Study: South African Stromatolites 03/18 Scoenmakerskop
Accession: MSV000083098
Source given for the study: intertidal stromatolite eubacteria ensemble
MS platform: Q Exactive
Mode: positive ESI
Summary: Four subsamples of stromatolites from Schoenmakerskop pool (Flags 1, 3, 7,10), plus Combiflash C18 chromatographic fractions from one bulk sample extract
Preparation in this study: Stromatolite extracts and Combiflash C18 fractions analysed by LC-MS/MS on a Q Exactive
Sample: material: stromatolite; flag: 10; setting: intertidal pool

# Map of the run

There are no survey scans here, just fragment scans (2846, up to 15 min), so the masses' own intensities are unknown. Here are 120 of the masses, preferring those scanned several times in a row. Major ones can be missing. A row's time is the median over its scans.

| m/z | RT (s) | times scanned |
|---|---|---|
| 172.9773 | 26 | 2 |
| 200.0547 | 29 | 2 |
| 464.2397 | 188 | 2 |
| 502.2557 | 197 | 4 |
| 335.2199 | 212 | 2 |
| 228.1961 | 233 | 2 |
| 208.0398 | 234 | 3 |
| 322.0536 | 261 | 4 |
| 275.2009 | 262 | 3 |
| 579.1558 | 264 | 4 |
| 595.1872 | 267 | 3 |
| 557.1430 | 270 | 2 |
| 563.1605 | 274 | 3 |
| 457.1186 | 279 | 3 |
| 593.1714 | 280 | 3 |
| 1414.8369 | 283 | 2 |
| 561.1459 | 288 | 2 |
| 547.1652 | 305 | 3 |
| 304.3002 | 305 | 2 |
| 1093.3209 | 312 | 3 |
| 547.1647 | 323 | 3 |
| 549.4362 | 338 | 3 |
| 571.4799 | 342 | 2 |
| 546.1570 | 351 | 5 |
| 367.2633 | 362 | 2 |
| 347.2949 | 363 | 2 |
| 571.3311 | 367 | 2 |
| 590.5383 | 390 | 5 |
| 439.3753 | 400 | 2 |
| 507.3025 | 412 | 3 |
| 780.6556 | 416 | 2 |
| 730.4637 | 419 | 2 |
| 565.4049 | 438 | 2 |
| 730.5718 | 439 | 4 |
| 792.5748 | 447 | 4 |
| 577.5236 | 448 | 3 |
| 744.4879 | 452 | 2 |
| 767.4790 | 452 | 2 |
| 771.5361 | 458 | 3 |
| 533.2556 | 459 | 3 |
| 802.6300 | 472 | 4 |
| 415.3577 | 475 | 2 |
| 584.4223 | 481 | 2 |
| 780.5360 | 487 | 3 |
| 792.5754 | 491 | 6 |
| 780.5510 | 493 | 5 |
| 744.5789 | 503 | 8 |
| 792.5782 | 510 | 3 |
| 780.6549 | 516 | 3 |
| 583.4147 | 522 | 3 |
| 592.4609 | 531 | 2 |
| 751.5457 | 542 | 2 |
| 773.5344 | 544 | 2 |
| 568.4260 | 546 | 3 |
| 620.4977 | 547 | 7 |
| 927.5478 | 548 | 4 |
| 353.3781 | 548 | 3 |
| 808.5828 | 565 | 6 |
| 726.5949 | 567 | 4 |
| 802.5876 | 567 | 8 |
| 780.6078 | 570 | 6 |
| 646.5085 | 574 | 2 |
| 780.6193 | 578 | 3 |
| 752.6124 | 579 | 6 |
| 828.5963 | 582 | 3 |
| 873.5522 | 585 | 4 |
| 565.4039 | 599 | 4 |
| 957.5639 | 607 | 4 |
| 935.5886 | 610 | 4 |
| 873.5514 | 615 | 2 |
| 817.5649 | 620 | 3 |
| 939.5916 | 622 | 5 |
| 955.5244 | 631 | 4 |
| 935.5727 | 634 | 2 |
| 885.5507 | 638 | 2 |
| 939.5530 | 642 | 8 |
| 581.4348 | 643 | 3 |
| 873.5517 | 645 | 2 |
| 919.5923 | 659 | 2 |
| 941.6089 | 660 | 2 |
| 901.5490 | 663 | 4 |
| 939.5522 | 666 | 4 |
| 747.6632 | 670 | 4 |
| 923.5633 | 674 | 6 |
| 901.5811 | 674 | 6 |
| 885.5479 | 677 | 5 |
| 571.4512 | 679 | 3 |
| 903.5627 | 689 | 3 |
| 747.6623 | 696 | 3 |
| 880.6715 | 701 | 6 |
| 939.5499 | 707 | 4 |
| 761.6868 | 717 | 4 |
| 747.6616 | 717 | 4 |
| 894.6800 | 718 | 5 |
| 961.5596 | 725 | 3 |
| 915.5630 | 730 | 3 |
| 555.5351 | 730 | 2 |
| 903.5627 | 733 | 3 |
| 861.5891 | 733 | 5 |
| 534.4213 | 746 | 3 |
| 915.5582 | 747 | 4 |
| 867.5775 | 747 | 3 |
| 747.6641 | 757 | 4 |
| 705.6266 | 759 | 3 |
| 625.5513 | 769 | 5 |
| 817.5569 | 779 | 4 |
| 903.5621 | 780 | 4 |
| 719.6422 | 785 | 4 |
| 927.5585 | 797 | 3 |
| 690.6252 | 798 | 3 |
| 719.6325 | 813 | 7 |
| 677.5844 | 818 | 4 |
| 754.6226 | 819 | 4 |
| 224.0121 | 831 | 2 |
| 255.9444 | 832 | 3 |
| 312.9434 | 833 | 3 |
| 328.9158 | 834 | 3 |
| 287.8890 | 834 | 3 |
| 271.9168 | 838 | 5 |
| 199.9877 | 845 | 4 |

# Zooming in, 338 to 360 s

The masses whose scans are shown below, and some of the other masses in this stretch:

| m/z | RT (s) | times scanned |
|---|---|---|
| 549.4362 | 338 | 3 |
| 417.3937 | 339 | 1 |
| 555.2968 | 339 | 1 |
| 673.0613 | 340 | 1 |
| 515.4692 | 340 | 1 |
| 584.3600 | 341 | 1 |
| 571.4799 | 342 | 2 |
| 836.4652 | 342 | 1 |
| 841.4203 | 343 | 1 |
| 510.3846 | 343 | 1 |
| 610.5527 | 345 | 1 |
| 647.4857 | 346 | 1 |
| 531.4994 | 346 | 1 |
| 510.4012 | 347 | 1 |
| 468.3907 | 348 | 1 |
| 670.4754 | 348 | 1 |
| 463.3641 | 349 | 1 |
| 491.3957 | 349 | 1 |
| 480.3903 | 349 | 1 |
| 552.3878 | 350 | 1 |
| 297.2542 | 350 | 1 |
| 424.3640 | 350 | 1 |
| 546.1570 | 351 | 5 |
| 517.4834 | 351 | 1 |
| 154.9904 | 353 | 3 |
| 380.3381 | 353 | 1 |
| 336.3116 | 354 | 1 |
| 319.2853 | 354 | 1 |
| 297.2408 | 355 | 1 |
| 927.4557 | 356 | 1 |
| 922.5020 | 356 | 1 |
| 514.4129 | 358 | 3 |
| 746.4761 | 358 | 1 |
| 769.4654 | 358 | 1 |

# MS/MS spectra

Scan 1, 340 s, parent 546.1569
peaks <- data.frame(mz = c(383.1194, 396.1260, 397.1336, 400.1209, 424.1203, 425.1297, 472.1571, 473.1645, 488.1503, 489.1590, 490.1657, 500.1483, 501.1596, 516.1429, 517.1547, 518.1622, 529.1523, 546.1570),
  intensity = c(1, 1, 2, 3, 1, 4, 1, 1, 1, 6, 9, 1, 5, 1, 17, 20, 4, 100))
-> Precursor loses CO to 518.1622. Ranked ion formulas (unconfirmed): C21H28N3O14+, score 0.42.

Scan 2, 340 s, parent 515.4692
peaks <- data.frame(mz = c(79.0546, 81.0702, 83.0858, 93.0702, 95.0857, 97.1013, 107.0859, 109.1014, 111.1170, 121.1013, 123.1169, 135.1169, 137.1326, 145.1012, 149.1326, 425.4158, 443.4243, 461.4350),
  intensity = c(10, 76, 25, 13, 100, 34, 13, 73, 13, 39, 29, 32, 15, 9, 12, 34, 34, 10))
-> Ion C31H63O5+, likely [M+H]+ of C31H62O5; structure open.
Peaks:
79.0546: C6H7+
81.0702: C6H9+
83.0858: C6H11+
93.0702: C7H9+
95.0857: C7H11+
97.1013: C7H13+
107.0859: C8H11+
109.1014: C8H13+
111.1170: C8H15+
121.1013: C9H13+
123.1169: C9H15+
135.1169: C10H15+
137.1326: C10H17+
145.1012: C11H13+
149.1326: C11H17+
425.4158: C31H53+
443.4243: C31H55O+
461.4350: C31H57O2+ (loss of 3 H2O)
Possible structures for C31H62O5 [M+H]+ (probability):
2-[2,2,3,3-tetrakis(2-hydroxyethyl)cyclohenicosyl]ethanol, OCCC1CCCCCCCCCCCCCCCCCCC(CCO)(CCO)C1(CCO)CCO (0.12)
[2,2,3,3-tetrakis(hydroxymethyl)cyclohexacosyl]methanol, OCC1CCCCCCCCCCCCCCCCCCCCCCCC(CO)(CO)C1(CO)CO (0.06)
other (0.82)

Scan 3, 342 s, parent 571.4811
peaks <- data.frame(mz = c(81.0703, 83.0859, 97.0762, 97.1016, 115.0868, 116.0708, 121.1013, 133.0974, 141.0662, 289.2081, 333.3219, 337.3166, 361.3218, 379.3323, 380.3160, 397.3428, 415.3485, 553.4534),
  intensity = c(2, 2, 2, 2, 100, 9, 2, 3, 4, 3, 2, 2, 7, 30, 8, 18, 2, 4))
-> Tentative composition C31H63N4O5+.
Peaks:
115.0868: C5H11N2O+
116.0708: C5H10NO2+
379.3323: C23H43N2O2+
380.3160: C23H42NO3+
397.3428: C23H45N2O3+

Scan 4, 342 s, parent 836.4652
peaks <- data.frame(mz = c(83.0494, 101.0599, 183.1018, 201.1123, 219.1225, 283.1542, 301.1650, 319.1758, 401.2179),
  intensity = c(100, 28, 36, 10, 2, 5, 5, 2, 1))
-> Small ions: 101.0599 C5H9O2+, 83.0494 C5H7O+.

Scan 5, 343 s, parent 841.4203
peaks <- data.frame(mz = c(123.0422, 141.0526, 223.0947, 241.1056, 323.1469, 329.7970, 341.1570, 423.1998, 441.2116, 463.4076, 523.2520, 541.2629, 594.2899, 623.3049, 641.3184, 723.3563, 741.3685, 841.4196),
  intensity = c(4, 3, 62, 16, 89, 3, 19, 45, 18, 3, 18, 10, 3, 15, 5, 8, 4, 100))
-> Tentative composition C40H66NaO17+.
Peaks:
123.0422: C5H8NaO2+
223.0947: C10H16NaO4+
241.1056: C10H18NaO5+
323.1469: C15H24NaO6+
341.1570: C15H26NaO7+
423.1998: C20H32NaO8+
641.3184: C32H49O13+
841.4196: C40H66NaO17+ (precursor)

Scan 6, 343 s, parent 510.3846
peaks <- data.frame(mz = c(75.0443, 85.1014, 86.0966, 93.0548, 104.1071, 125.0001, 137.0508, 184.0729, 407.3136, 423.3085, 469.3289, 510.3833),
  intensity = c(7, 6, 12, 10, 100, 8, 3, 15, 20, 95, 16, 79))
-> Small ions: 104.1071 C5H14NO+, 93.0548 C3H9O3+, 86.0966 C5H12N+, 85.1014 C6H13+, 75.0443 C3H7O2+.

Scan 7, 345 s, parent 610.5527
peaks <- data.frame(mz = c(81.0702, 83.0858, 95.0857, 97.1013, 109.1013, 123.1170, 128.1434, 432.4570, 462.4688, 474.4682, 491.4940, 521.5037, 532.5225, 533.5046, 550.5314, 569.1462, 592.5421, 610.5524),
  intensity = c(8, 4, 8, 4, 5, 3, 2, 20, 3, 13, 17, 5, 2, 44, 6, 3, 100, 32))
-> Ion C36H72N3O4+, likely [M+H]+ of C36H71N3O4; structure open.
Peaks:
81.0702: C6H9+
83.0858: C6H11+
95.0857: C7H11+
97.1013: C7H13+
109.1013: C8H13+
432.4570: C30H58N+
474.4682: C32H60NO+
491.4940: C32H63N2O+
521.5037: C33H65N2O2+ (loss of C3H7NO2)
533.5046: C34H65N2O2+ (loss of C2H7NO2)
550.5314: C34H68N3O2+ (loss of C2H4O2)
592.5421: C36H70N3O3+ (loss of H2O)
610.5524: C36H72N3O4+ (precursor)

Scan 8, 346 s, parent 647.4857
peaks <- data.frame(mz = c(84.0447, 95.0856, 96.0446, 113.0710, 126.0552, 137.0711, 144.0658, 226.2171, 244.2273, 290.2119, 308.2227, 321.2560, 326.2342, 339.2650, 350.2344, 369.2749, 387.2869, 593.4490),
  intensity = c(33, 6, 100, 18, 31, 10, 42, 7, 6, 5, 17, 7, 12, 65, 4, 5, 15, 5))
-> Small ions: 144.0658 C6H10NO3+, 137.0711 C7H9N2O+, 126.0552 C6H8NO2+, 113.0710 C5H9N2O+, 96.0446 C5H6NO+, 95.0856 C7H11+, 84.0447 C4H6NO+. Ranked ion formulas (unconfirmed): C34H67N2O9+, score 0.38.

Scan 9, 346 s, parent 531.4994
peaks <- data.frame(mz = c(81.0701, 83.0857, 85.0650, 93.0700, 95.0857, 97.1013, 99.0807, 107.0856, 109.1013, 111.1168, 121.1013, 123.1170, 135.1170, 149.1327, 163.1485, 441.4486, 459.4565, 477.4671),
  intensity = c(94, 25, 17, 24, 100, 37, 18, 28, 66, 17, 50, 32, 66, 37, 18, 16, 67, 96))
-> Ion C32H67O5+, likely [M+H]+ of C32H66O5; structure open.
Peaks:
81.0701: C6H9+
83.0857: C6H11+
85.0650: C5H9O+
93.0700: C7H9+
95.0857: C7H11+
97.1013: C7H13+
99.0807: C6H11O+
107.0856: C8H11+
109.1013: C8H13+
111.1168: C8H15+
121.1013: C9H13+
123.1170: C9H15+
135.1170: C10H15+
149.1327: C11H17+
163.1485: C12H19+
459.4565: C32H59O+
477.4671: C32H61O2+ (loss of 3 H2O)

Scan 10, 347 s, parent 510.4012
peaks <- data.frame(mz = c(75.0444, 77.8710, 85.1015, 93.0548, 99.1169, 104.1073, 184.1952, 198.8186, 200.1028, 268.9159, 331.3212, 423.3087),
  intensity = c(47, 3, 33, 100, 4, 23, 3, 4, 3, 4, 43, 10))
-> Ranked ion formulas (unconfirmed): C26H56NO8+, score 0.75. Under C26H56NO8+: assigned product ions: 331.3212 C20H43O3+, 99.1169 C7H15+, 93.0548 C3H9O3+, 85.1015 C6H13+, 75.0444 C3H7O2+.

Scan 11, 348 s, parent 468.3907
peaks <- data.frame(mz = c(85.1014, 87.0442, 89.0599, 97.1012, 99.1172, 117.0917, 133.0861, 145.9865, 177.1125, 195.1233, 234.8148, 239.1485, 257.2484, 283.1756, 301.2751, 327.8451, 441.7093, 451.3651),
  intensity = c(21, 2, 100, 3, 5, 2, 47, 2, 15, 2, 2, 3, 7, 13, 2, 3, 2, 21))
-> Ion C24H54NO7+, likely [M+NH4]+ of C24H50O7; structure open. Class: Organooxygen compounds.
Peaks:
85.1014: C6H13+
99.1172: C7H15+
257.2484: C16H33O2+
283.1756: C12H27O7+
451.3651: C24H51O7+ (loss of NH3)
Possible structures for C24H50O7 [M+NH4]+ (probability):
Hexaethylene glycol monododecyl ether, CCCCCCCCCCCCOCCOCCOCCOCCOCCOCCO (0.38)
CCCCCCCCCCC(C)OCCOCCOCCOCCOCCOCCO (in silico) (0.05)
other (0.57)

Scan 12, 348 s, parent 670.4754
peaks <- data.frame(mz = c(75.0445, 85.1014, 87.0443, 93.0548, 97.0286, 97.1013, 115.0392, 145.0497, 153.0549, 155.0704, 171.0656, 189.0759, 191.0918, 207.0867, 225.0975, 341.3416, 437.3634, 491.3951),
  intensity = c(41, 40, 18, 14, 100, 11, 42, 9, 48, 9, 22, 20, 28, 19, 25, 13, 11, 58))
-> Ion C33H68NO12+, likely [M+NH4]+ of C33H64O12; structure open.
Peaks:
75.0445: C3H7O2+
85.1014: C6H13+
87.0443: C4H7O2+
93.0548: C3H9O3+
97.0286: C5H5O2+
97.1013: C7H13+
115.0392: C5H7O3+
145.0497: C6H9O4+
153.0549: C8H9O3+
155.0704: C8H11O3+
171.0656: C8H11O4+
189.0759: C8H13O5+
191.0918: C8H15O5+
207.0867: C8H15O6+
225.0975: C8H17O7+
341.3416: C22H45O2+
491.3951: C27H55O7+

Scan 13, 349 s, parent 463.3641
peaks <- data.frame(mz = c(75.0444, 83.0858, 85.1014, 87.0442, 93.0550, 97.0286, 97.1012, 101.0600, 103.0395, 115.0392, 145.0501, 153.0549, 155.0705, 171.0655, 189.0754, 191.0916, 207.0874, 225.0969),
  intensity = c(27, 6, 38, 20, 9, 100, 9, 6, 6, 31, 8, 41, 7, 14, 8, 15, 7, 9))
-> The ion is C25H51O7+.
Peaks:
75.0444: C3H7O2+
83.0858: C6H11+
85.1014: C6H13+
87.0442: C4H7O2+
93.0550: C3H9O3+
97.0286: C5H5O2+
97.1012: C7H13+
101.0600: C5H9O2+
103.0395: C4H7O3+
115.0392: C5H7O3+
145.0501: C6H9O4+
153.0549: C8H9O3+
155.0705: C8H11O3+
171.0655: C8H11O4+
189.0754: C8H13O5+
191.0916: C8H15O5+
207.0874: C8H15O6+
225.0969: C8H17O7+

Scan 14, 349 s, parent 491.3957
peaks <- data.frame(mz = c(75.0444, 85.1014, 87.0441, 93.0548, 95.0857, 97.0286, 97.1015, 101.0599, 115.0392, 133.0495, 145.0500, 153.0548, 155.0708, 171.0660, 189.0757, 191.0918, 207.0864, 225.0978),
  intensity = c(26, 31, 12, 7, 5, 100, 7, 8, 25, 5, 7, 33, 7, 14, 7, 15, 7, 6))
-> The ion is C27H55O7+.
Peaks:
75.0444: C3H7O2+
85.1014: C6H13+
87.0441: C4H7O2+
93.0548: C3H9O3+
95.0857: C7H11+
97.0286: C5H5O2+
97.1015: C7H13+
101.0599: C5H9O2+
115.0392: C5H7O3+
133.0495: C5H9O4+
145.0500: C6H9O4+
153.0548: C8H9O3+
155.0708: C8H11O3+
171.0660: C8H11O4+
189.0757: C8H13O5+
191.0918: C8H15O5+
207.0864: C8H15O6+
225.0978: C8H17O7+

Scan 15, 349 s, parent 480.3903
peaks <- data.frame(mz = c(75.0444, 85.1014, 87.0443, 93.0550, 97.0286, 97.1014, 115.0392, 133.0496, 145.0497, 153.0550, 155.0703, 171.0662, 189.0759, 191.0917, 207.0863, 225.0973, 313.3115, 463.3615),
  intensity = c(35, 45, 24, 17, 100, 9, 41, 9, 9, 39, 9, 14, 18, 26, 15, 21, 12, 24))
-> Tentatively sacrotride A, CCCCCCC(C)CCCCCCCCCOCC(O)COC1C(O)C(O)C(O)C1O or a related isomer (C25H50O7, [M+NH4]+).
Peaks:
75.0444: C3H7O2+
85.1014: C6H13+
87.0443: C4H7O2+
93.0550: C3H9O3+
97.0286: C5H5O2+
97.1014: C7H13+
115.0392: C5H7O3+
133.0496: C5H9O4+
145.0497: C6H9O4+
153.0550: C8H9O3+
155.0703: C8H11O3+
171.0662: C8H11O4+
189.0759: C8H13O5+
191.0917: C8H15O5+
207.0863: C8H15O6+
225.0973: C8H17O7+
313.3115: C20H41O2+
463.3615: C25H51O7+ (loss of NH3)
Possible structures for C25H50O7 [M+NH4]+ (probability):
sacrotride A, CCCCCCC(C)CCCCCCCCCOCC(O)COC1C(O)C(O)C(O)C1O (0.39)
CC(C)CCCCCCCCCCCCCCOCC(O)COC1C(O)C(O)C(O)C1O (0.09)
other (0.52)

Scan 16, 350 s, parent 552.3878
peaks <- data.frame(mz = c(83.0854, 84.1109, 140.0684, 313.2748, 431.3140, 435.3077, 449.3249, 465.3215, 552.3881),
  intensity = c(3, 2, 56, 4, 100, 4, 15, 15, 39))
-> Tentative composition C29H55NNaO7+.
Peaks:
140.0684: C5H11NNaO2+
431.3140: C25H44NaO4+
465.3215: C27H45O6+
552.3881: C29H55NNaO7+ (precursor)

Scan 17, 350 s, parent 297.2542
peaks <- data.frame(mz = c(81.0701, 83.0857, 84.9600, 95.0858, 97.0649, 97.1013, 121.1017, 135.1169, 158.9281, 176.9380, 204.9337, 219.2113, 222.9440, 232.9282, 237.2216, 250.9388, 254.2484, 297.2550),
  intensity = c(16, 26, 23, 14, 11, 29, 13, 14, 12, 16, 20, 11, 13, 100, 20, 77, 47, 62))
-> Precursor loses HNCO to 254.2484. Small ions: 135.1169 C10H15+, 121.1017 C9H13+, 97.1013 C7H13+, 97.0649 C6H9O+, 95.0858 C7H11+, 83.0857 C6H11+, 81.0701 C6H9+.

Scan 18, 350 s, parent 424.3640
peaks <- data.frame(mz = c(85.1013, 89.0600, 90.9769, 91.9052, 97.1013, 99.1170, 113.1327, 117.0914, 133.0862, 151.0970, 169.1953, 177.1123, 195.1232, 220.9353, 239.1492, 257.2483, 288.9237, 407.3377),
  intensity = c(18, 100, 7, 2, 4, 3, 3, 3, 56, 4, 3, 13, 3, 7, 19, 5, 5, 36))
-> Likely Laureth-5, CCCCCCCCCCCCOCCOCCOCCOCCOCCO or a close isomer (C22H46O6, [M+NH4]+). Class: Organooxygen compounds.
Peaks:
85.1013: C6H13+
97.1013: C7H13+
239.1492: C10H23O6+
407.3377: C22H47O6+ (loss of NH3)

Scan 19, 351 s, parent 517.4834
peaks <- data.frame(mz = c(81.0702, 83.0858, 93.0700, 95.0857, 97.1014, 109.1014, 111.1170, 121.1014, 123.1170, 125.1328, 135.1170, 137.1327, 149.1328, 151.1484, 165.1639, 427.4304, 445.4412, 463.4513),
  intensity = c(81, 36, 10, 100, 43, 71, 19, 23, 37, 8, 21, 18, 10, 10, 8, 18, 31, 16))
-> Ion C31H65O5+, likely [M+H]+ of C31H64O5; structure open. Class: Fatty Acyls.
Peaks:
81.0702: C6H9+
83.0858: C6H11+
93.0700: C7H9+
95.0857: C7H11+
97.1014: C7H13+
109.1014: C8H13+
111.1170: C8H15+
121.1014: C9H13+
123.1170: C9H15+
125.1328: C9H17+
135.1170: C10H15+
137.1327: C10H17+
149.1328: C11H17+
151.1484: C11H19+
165.1639: C12H21+
427.4304: C31H55+
445.4412: C31H57O+
463.4513: C31H59O2+ (loss of 3 H2O)

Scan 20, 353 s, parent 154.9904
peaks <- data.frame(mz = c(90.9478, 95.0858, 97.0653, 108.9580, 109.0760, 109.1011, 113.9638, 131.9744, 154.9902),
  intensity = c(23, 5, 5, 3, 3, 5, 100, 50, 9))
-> Probably not a sample metabolite as such: iron adduct ion, FeC4H7N2O+.

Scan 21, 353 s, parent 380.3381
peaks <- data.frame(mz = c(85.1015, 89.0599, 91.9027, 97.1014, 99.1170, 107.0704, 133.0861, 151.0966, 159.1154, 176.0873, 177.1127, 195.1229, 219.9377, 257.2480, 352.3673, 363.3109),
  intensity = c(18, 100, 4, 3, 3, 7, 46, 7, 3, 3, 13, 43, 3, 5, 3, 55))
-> Likely 3,6,9,12-Tetraoxatetracosan-1-ol, CCCCCCCCCCCCOCCOCCOCCOCCO or a close isomer (C20H42O5, [M+NH4]+). Class: Organooxygen compounds.
Peaks:
85.1015: C6H13+
107.0704: C4H11O3+
151.0966: C6H15O4+
195.1229: C8H19O5+
363.3109: C20H43O5+ (loss of NH3)

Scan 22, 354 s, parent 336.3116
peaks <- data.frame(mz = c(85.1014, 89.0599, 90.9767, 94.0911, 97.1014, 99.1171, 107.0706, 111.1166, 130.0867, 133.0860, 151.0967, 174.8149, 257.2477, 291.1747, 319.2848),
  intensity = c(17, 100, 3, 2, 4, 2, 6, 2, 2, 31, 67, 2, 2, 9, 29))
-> Tentatively Triethylene Glycol Monododecyl Ether, CCCCCCCCCCCCOCCOCCOCCO or a related isomer (C18H38O4, [M+NH4]+). Class: Organooxygen compounds.
Peaks:
85.1014: C6H13+
107.0706: C4H11O3+
151.0967: C6H15O4+
319.2848: C18H39O4+ (loss of NH3)

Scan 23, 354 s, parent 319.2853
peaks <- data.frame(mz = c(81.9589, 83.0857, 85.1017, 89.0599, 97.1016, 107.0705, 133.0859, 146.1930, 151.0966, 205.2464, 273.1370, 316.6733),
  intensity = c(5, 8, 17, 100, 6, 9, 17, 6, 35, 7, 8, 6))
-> Comes out with scan 22, and together they fit one molecule, C18H38O4, as [M+NH4]+ there and [M+H]+ here. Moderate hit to Triethylene Glycol Monododecyl Ether, CCCCCCCCCCCCOCCOCCOCCO; C18H38O4 as [M+H]+. The formula is firmer than the structure. The spectrum does not place double bonds or branches.
Peaks:
85.1017: C6H13+
97.1016: C7H13+
107.0705: C4H11O3+
151.0966: C6H15O4+

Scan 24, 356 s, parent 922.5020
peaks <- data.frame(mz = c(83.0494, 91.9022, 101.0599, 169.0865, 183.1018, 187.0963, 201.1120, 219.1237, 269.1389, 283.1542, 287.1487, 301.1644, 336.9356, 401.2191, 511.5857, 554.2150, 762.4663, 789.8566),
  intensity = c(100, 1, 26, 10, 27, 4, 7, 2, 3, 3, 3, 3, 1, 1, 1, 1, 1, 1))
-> Small ions: 169.0865 C9H13O3+, 101.0599 C5H9O2+, 83.0494 C5H7O+.

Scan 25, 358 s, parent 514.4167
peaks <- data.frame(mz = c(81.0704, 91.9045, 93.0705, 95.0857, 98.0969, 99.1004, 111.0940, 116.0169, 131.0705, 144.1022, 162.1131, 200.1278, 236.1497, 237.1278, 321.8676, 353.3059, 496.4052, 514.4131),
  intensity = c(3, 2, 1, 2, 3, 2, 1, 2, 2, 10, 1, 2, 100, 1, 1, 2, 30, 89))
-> Precursor loses H2O to 496.4052. Small ions: 144.1022 C7H14NO2+.

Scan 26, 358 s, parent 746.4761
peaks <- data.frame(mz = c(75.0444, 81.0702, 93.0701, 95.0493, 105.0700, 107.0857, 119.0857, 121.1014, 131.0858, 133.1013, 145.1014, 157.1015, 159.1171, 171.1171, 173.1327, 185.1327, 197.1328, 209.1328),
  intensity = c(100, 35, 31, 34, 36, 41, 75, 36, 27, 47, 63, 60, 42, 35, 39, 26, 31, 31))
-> Small ions: 173.1327 C13H17+, 171.1171 C13H15+, 159.1171 C12H15+, 157.1015 C12H13+, 145.1014 C11H13+, 133.1013 C10H13+, 131.0858 C10H11+, 121.1014 C9H13+, 119.0857 C9H11+, 107.0857 C8H11+, 105.0700 C8H9+, 95.0493 C6H7O+, 93.0701 C7H9+, 81.0702 C6H9+, 75.0444 C3H7O2+. Ranked ion formulas (unconfirmed): C42H69NO8P+, score 0.37.

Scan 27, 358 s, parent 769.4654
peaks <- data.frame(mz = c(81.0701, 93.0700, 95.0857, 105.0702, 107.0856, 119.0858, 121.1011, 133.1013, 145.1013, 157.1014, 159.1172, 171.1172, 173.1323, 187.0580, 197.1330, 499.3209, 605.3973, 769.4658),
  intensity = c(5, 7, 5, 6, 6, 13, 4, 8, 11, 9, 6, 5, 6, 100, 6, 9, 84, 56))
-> Ion C46H66NaO8+, likely [M+Na]+ of C46H66O8; structure open. Class: Prenol lipids.
Peaks:
81.0701: C6H9+
93.0700: C7H9+
95.0857: C7H11+
105.0702: C8H9+
107.0856: C8H11+
119.0858: C9H11+
121.1011: C9H13+
133.1013: C10H13+
145.1013: C11H13+
157.1014: C12H13+
159.1172: C12H15+
171.1172: C13H15+
173.1323: C13H17+
187.0580: C6H12NaO5+
197.1330: C15H17+
605.3973: C40H54NaO3+
769.4658: C46H66NaO8+ (precursor)

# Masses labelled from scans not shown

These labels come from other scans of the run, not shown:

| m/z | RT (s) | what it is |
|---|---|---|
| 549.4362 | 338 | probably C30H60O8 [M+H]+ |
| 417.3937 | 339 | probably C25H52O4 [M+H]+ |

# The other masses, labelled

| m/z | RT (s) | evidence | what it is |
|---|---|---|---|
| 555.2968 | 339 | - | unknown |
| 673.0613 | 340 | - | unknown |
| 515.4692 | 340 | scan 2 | probably C31H62O5 [M+H]+ |
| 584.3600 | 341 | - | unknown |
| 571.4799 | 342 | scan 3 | tentatively C31H63N4O5+ |
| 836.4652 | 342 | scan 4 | unknown |
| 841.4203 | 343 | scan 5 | tentatively C40H66NaO17+ |
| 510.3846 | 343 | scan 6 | unknown |
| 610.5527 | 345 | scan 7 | probably C36H71N3O4 [M+H]+ |
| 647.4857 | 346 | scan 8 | unknown |
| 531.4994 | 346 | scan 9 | probably C32H66O5 [M+H]+ |
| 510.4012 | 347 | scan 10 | unknown |
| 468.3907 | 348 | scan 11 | probably C24H50O7 [M+NH4]+ |
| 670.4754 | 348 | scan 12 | probably C33H64O12 [M+NH4]+ |
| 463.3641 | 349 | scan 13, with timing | probably [M+H]+ of the molecule that gives 480.3903 (tentatively sacrotride A or an isomer) |
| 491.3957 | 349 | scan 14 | C27H55O7+ |
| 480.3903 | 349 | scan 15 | tentatively sacrotride A or an isomer, C25H50O7 [M+NH4]+ |
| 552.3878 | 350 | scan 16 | tentatively C29H55NNaO7+ |
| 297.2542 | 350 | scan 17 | unknown |
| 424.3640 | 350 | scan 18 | likely Laureth-5 or an isomer, C22H46O6 [M+NH4]+, usually a lab contaminant |
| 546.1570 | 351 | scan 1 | unknown |
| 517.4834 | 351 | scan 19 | probably C31H64O5 [M+H]+ |
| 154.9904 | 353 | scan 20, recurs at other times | probably an iron adduct ion (perhaps background, or a peak's tail) |
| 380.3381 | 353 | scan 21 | likely 3,6,9,12-Tetraoxatetracosan-1-ol or an isomer, C20H42O5 [M+NH4]+, usually a lab contaminant |
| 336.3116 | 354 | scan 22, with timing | probably [M+NH4]+ of the molecule that gives 319.2853 (tentatively Triethylene Glycol Monododecyl Ether or an isomer), usually a lab contaminant |
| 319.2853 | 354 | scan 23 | tentatively Triethylene Glycol Monododecyl Ether or an isomer, C18H38O4 [M+H]+, usually a lab contaminant |
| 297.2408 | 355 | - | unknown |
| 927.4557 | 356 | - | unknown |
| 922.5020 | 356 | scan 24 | unknown |
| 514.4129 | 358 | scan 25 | unknown |
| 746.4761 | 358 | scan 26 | unknown |
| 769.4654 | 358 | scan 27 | probably C46H66O8 [M+Na]+ |

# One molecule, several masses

- At 349 s, 2 masses probably come from one molecule, tentatively sacrotride A or an isomer (C25H50O7): 480.3903 [M+NH4]+ and 463.3641 [M+H]+.
- At 354 s, 2 masses probably come from one molecule, tentatively Triethylene Glycol Monododecyl Ether or an isomer (C18H38O4), usually a lab contaminant: 319.2853 [M+H]+ and 336.3116 [M+NH4]+.